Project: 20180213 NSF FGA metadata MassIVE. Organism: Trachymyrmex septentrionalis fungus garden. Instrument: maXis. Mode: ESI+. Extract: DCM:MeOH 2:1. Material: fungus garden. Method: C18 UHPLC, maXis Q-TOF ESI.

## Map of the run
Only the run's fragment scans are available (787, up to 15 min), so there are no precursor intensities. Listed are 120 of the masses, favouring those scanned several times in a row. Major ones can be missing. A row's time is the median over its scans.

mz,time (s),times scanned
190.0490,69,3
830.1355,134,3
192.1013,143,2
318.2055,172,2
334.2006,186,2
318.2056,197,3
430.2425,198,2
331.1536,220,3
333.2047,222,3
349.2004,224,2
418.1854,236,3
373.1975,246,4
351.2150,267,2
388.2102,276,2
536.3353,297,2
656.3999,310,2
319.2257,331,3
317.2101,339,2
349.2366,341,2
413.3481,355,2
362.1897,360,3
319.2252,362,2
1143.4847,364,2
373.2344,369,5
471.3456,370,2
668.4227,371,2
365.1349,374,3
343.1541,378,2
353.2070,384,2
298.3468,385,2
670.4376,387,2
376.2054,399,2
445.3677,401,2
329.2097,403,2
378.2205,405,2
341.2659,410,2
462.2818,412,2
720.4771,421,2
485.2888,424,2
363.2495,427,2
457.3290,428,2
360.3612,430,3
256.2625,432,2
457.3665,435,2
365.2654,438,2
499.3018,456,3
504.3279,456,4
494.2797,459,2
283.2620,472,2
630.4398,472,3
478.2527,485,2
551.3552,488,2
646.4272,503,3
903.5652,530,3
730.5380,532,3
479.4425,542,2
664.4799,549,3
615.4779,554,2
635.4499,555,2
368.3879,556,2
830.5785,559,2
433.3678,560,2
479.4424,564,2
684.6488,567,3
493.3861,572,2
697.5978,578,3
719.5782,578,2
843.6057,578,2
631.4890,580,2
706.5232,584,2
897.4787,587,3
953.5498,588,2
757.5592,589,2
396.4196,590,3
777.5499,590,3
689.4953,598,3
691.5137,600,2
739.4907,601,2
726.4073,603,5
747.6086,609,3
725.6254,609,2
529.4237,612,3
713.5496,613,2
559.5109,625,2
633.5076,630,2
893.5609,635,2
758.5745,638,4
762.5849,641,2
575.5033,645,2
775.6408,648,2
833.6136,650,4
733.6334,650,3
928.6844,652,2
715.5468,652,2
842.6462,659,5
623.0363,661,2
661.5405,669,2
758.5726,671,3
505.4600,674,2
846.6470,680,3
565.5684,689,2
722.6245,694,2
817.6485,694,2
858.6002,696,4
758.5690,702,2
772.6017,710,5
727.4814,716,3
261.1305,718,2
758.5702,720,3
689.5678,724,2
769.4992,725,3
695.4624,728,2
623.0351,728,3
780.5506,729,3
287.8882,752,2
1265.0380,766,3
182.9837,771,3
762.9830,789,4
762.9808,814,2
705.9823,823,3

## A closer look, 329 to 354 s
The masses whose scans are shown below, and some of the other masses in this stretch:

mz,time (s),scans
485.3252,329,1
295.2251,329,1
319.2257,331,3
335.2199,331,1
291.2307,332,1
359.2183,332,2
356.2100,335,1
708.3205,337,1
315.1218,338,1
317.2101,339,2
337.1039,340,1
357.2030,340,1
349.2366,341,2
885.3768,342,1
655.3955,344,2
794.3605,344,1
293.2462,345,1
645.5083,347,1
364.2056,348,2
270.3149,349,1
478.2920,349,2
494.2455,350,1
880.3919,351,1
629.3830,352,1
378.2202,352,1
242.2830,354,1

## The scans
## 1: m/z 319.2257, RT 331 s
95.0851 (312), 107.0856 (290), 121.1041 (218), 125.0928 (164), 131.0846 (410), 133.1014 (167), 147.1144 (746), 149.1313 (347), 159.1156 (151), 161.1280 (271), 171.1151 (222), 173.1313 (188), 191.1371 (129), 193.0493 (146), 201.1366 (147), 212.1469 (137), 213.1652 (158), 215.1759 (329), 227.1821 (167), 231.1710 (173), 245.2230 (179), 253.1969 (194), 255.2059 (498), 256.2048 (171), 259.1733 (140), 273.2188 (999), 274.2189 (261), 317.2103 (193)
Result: Likely formula C20H30O3 ([M+H]+, ion C20H31O3+). Some main peaks are unassigned, so the spectrum may be mixed.

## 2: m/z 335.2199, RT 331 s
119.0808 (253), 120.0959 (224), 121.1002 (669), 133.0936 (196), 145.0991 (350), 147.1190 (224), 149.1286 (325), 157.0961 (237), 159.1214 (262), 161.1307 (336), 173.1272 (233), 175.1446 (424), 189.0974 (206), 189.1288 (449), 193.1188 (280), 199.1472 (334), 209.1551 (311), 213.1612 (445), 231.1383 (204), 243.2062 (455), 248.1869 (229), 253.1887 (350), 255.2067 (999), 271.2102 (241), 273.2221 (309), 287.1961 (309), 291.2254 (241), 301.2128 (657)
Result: Tentative composition C20H31O4+. This spectrum alone may not be enough to confirm it. Some main peaks are unassigned, so the spectrum may be mixed.

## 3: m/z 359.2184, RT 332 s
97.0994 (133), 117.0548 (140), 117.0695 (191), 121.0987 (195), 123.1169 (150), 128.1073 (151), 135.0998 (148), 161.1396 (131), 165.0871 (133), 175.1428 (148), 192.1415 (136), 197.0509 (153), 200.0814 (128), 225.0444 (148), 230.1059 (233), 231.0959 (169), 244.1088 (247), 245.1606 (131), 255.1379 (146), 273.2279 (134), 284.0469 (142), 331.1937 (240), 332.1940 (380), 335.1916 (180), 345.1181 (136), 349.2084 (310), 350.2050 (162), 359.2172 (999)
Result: Tentative composition C20H32NaO4+. Another ion of the same compound would help confirm this. Some main peaks are unassigned, so the spectrum may be mixed.

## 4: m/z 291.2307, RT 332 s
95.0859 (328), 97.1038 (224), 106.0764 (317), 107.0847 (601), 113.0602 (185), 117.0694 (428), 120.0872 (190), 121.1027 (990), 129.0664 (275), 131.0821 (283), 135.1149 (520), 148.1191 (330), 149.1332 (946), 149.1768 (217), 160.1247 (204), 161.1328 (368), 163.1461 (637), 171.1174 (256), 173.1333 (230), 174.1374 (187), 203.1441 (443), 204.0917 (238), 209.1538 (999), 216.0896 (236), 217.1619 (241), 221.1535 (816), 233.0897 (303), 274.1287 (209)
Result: Ion formula C19H31O2+; adduct and structure open.

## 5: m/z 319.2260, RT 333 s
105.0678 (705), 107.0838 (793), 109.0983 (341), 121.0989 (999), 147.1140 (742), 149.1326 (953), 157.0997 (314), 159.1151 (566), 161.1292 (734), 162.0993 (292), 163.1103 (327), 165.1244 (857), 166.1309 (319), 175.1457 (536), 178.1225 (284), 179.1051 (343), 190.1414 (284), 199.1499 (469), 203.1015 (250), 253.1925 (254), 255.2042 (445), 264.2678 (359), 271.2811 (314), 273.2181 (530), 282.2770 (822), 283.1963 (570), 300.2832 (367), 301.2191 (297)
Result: Likely formula C20H30O3 ([M+H]+, ion C20H31O3+). Some main peaks are unassigned, so the spectrum may be mixed.

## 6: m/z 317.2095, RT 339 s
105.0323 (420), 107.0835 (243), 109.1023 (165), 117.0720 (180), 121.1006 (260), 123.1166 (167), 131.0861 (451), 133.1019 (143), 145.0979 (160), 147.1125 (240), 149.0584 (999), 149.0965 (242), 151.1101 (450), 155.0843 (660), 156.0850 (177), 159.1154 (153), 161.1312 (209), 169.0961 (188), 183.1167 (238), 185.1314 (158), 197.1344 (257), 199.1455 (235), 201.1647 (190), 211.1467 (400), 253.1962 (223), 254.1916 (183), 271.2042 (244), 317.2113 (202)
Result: Likely formula C20H28O3 ([M+H]+, ion C20H29O3+).
Candidates for C20H28O3 [M+H]+, with the chance of each: CC(C)c1ccc2c(c1)C(O)CC1C(C)(C(=O)O)CCCC21C (0.07); CC(C)(O)c1ccc2c(c1)CCC1C(C)(C(=O)O)CCCC21C (0.06); not listed (0.87)
Peaks: m/z 105.0323 C7H5O+; m/z 109.1023 C8H13+; m/z 121.1006 C9H13+; m/z 123.1166 C9H15+; m/z 131.0861 C10H11+; m/z 133.1019 C10H13+; m/z 149.0584 C9H9O2+; m/z 149.0965 C10H13O+; m/z 151.1101 C10H15O+; m/z 155.0843 C12H11+; m/z 159.1154 C12H15+; m/z 161.1312 C12H17+; m/z 183.1167 C14H15+; m/z 185.1314 C14H17+; m/z 201.1647 C15H21+; m/z 211.1467 C16H19+; m/z 253.1962 C19H25+; m/z 271.2042 C19H27O+; m/z 317.2113 C20H29O3+ precursor

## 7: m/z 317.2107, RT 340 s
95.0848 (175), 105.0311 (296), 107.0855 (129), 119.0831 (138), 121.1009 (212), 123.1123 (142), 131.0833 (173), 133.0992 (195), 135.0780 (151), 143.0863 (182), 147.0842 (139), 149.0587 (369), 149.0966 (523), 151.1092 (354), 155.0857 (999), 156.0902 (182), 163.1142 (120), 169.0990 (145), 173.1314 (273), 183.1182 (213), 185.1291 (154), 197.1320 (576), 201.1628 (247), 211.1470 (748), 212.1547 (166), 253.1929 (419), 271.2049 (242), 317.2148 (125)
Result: Ion formula C20H29O3+; adduct and structure open.
Peaks: m/z 95.0848 C7H11+; m/z 107.0855 C8H11+; m/z 121.1009 C9H13+; m/z 143.0863 C11H11+; m/z 149.0587 C9H9O2+; m/z 149.0966 C10H13O+; m/z 155.0857 C12H11+; m/z 173.1314 C13H17+; m/z 197.1320 C15H17+; m/z 201.1628 C15H21+; m/z 211.1470 C16H19+; m/z 253.1929 C19H25+; m/z 271.2049 C19H27O+

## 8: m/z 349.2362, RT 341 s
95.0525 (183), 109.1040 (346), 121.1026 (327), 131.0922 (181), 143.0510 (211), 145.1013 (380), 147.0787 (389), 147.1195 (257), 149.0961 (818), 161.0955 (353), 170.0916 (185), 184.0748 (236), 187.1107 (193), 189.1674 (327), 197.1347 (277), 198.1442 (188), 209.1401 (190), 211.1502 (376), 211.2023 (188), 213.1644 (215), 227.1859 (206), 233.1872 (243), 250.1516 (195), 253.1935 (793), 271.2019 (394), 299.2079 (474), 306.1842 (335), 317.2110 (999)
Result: Ion formula C21H33O4+; adduct and structure open. Some main peaks are unassigned, so the spectrum may be mixed.

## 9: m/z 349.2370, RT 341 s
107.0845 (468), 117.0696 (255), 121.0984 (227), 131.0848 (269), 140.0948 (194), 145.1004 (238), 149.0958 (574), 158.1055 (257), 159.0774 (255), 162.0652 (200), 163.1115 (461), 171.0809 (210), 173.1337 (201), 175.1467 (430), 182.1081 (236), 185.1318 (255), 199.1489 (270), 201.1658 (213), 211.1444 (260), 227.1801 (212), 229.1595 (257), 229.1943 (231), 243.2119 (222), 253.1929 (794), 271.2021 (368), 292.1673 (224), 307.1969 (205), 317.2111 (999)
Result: Likely formula C21H32O4 ([M+H]+, ion C21H33O4+).
Candidates for C21H32O4 [M+H]+, with the chance of each: COC1(C(C)C)C=C2C(=O)CC3C(C)(C(=O)O)CCCC3(C)C2CC1 (0.19); agathicacid 15-methylester, C=C1CCC2C(C)(C(=O)O)CCCC2(C)C1CCC(C)=CC(=O)OC (0.12); COC(=O)C1(C)CCCC2(C)C3CCC4(C)CC3(CCC12)CC(=O)O4 (0.04); not listed (0.65)
Peaks: m/z 107.0845 C8H11+; m/z 117.0696 C9H9+; m/z 131.0848 C10H11+; m/z 145.1004 C11H13+; m/z 149.0958 C10H13O+; m/z 163.1115 C11H15O+; m/z 171.0809 C12H11O+; m/z 175.1467 C13H19+; m/z 185.1318 C14H17+; m/z 199.1489 C15H19+; m/z 227.1801 C17H23+; m/z 229.1595 C16H21O+; m/z 229.1943 C17H25+; m/z 243.2119 C18H27+; m/z 253.1929 C19H25+; m/z 317.2111 C20H29O3+

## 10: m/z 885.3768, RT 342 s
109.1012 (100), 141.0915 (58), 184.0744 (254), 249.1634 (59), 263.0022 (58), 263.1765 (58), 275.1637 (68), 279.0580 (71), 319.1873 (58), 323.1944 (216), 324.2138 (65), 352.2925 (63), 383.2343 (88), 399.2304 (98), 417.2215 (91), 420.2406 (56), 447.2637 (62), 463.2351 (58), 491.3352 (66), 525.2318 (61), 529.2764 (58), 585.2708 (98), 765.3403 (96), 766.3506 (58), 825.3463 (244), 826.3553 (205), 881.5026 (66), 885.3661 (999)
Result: Fragments with one fitting formula: 141.0915 C8H13O2+, 109.1012 C8H13+.

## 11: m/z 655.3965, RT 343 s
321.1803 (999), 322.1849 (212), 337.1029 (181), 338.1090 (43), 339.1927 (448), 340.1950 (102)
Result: Elutes with scan 6, and the two masses fit one molecule, C20H28O3, as [M+H]+ there and [2M+Na]+ here. So this ion is probably C40H56NaO6+.
Peaks: m/z 321.1803 C20H26NaO2+

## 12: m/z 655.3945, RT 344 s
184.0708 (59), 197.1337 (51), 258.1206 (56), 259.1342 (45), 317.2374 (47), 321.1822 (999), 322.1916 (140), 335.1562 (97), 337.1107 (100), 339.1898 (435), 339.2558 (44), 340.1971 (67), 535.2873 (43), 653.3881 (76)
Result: Comes out with scan 6, and together they fit one molecule, C20H28O3, as [M+H]+ there and [2M+Na]+ here. The ion is then C40H56NaO6+.
Peaks: m/z 197.1337 C15H17+; m/z 259.1342 C16H19O3+; m/z 339.1898 C20H28NaO3+

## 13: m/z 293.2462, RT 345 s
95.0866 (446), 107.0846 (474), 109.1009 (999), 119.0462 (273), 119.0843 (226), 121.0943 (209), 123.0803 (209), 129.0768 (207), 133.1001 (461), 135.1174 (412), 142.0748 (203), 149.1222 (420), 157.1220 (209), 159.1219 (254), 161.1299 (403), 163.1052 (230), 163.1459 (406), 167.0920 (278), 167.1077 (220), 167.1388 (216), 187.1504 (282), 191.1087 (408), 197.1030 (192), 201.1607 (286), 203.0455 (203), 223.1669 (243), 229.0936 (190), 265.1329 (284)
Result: Tentative composition C19H33O2+. Some main peaks are unassigned, so the spectrum may be mixed.

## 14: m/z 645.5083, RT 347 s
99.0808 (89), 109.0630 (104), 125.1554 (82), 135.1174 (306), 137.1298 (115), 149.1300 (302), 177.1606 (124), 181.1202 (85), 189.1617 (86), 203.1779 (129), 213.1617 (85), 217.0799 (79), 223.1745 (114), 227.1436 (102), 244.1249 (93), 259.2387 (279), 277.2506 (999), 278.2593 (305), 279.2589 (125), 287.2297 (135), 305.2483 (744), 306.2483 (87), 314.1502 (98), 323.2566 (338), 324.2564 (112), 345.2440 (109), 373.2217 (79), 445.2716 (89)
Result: Ion formula C40H69O6+; adduct and structure open.
Peaks: m/z 99.0808 C6H11O+; m/z 135.1174 C10H15+; m/z 203.1779 C15H23+; m/z 213.1617 C16H21+; m/z 227.1436 C16H19O+; m/z 277.2506 C19H33O+; m/z 305.2483 C20H33O2+; m/z 323.2566 C20H35O3+; m/z 345.2440 C22H33O3+

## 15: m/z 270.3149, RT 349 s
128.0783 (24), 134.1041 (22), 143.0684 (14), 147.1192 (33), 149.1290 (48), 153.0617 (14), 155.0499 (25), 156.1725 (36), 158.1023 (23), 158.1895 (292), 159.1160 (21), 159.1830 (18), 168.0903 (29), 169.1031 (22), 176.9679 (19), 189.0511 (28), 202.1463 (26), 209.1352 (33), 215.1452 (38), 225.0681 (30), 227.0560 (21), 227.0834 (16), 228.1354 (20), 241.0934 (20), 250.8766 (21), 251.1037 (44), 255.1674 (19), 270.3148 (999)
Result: Ion formula C18H40N+; adduct and structure open. Likely class: Organonitrogen compounds.
Peaks: m/z 158.1895 C10H24N+; m/z 270.3148 C18H40N+ precursor

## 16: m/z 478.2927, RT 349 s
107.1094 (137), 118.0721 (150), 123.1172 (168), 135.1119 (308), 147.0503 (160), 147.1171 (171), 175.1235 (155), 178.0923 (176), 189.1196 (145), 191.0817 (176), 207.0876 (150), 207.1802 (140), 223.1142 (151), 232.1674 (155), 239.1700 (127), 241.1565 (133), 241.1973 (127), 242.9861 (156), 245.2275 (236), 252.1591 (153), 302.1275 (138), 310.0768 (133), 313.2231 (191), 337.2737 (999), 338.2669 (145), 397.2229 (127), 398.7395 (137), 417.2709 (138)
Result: [M+H]+ of LPE 18:2, C23H44NO7P (rule-based lipid annotation). The chain is known only by its carbons and double bonds.
Peaks: m/z 123.1172 C9H15+; m/z 147.1171 C11H15+; m/z 191.0817 C8H16O3P+; m/z 232.1674 C15H22NO+; m/z 245.2275 C18H29+; m/z 252.1591 C14H22NO3+; m/z 337.2737 C21H37O3+; m/z 338.2669 C20H36NO3+

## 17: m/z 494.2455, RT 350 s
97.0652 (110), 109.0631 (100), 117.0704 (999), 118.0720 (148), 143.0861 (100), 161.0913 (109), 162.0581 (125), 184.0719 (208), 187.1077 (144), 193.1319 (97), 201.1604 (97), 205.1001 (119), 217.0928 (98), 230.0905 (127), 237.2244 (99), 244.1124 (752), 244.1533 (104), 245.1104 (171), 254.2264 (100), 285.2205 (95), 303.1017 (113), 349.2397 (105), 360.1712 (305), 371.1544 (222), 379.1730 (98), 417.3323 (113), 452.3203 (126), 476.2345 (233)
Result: Mass differences fit H2O to 476.2345. Fragments with one fitting formula: 143.0861 C11H11+, 117.0704 C9H9+.

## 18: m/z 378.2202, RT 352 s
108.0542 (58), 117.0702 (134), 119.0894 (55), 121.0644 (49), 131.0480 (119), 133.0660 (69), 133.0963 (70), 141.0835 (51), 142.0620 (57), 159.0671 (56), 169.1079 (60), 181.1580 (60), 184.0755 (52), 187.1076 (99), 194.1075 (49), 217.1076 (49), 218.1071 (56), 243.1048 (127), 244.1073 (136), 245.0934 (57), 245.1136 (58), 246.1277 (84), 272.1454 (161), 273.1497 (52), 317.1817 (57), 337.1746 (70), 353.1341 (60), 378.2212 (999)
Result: Fragments with one fitting formula: 133.0963 C5H13N2O2+, 117.0702 C9H9+. Candidate ion formulas, none certain: C20H32N3O2S+ 0.09.

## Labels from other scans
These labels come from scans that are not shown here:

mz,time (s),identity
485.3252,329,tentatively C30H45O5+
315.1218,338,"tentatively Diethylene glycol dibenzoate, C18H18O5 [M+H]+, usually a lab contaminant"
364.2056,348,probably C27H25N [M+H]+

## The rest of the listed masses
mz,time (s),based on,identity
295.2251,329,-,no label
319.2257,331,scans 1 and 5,probably C20H30O3 [M+H]+ (the spectrum may be mixed)
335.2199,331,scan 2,tentatively C20H31O4+ (the spectrum may be mixed)
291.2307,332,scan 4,probably C19H31O2+
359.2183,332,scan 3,tentatively C20H32NaO4+ (the spectrum may be mixed)
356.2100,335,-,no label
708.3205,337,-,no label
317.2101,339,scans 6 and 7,probably C20H28O3 [M+H]+
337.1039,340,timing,"probably [M+Na]+ of the molecule that gives 315.1218 (tentatively Diethylene glycol dibenzoate), usually a lab contaminant"
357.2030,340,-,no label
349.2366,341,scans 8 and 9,probably C21H32O4 [M+H]+
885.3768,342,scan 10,no label
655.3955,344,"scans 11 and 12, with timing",probably [2M+Na]+ of the molecule that gives 317.2101 (C20H28O3)
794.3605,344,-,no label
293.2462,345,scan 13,tentatively C19H33O2+ (the spectrum may be mixed)
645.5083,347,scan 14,C40H69O6+
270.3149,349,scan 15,C18H40N+
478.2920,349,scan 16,"LPE 18:2, C23H44NO7P [M+H]+"
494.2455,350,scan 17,no label
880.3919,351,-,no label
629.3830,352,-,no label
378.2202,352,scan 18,no label
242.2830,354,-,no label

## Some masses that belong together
- At 338 s, 2 masses probably come from one molecule, tentatively Diethylene glycol dibenzoate (C18H18O5), usually a lab contaminant: 315.1218 [M+H]+ and 337.1039 [M+Na]+.
- At 339 s, 2 masses probably come from one molecule, C20H28O3: 317.2101 [M+H]+ and 655.3955 [2M+Na]+.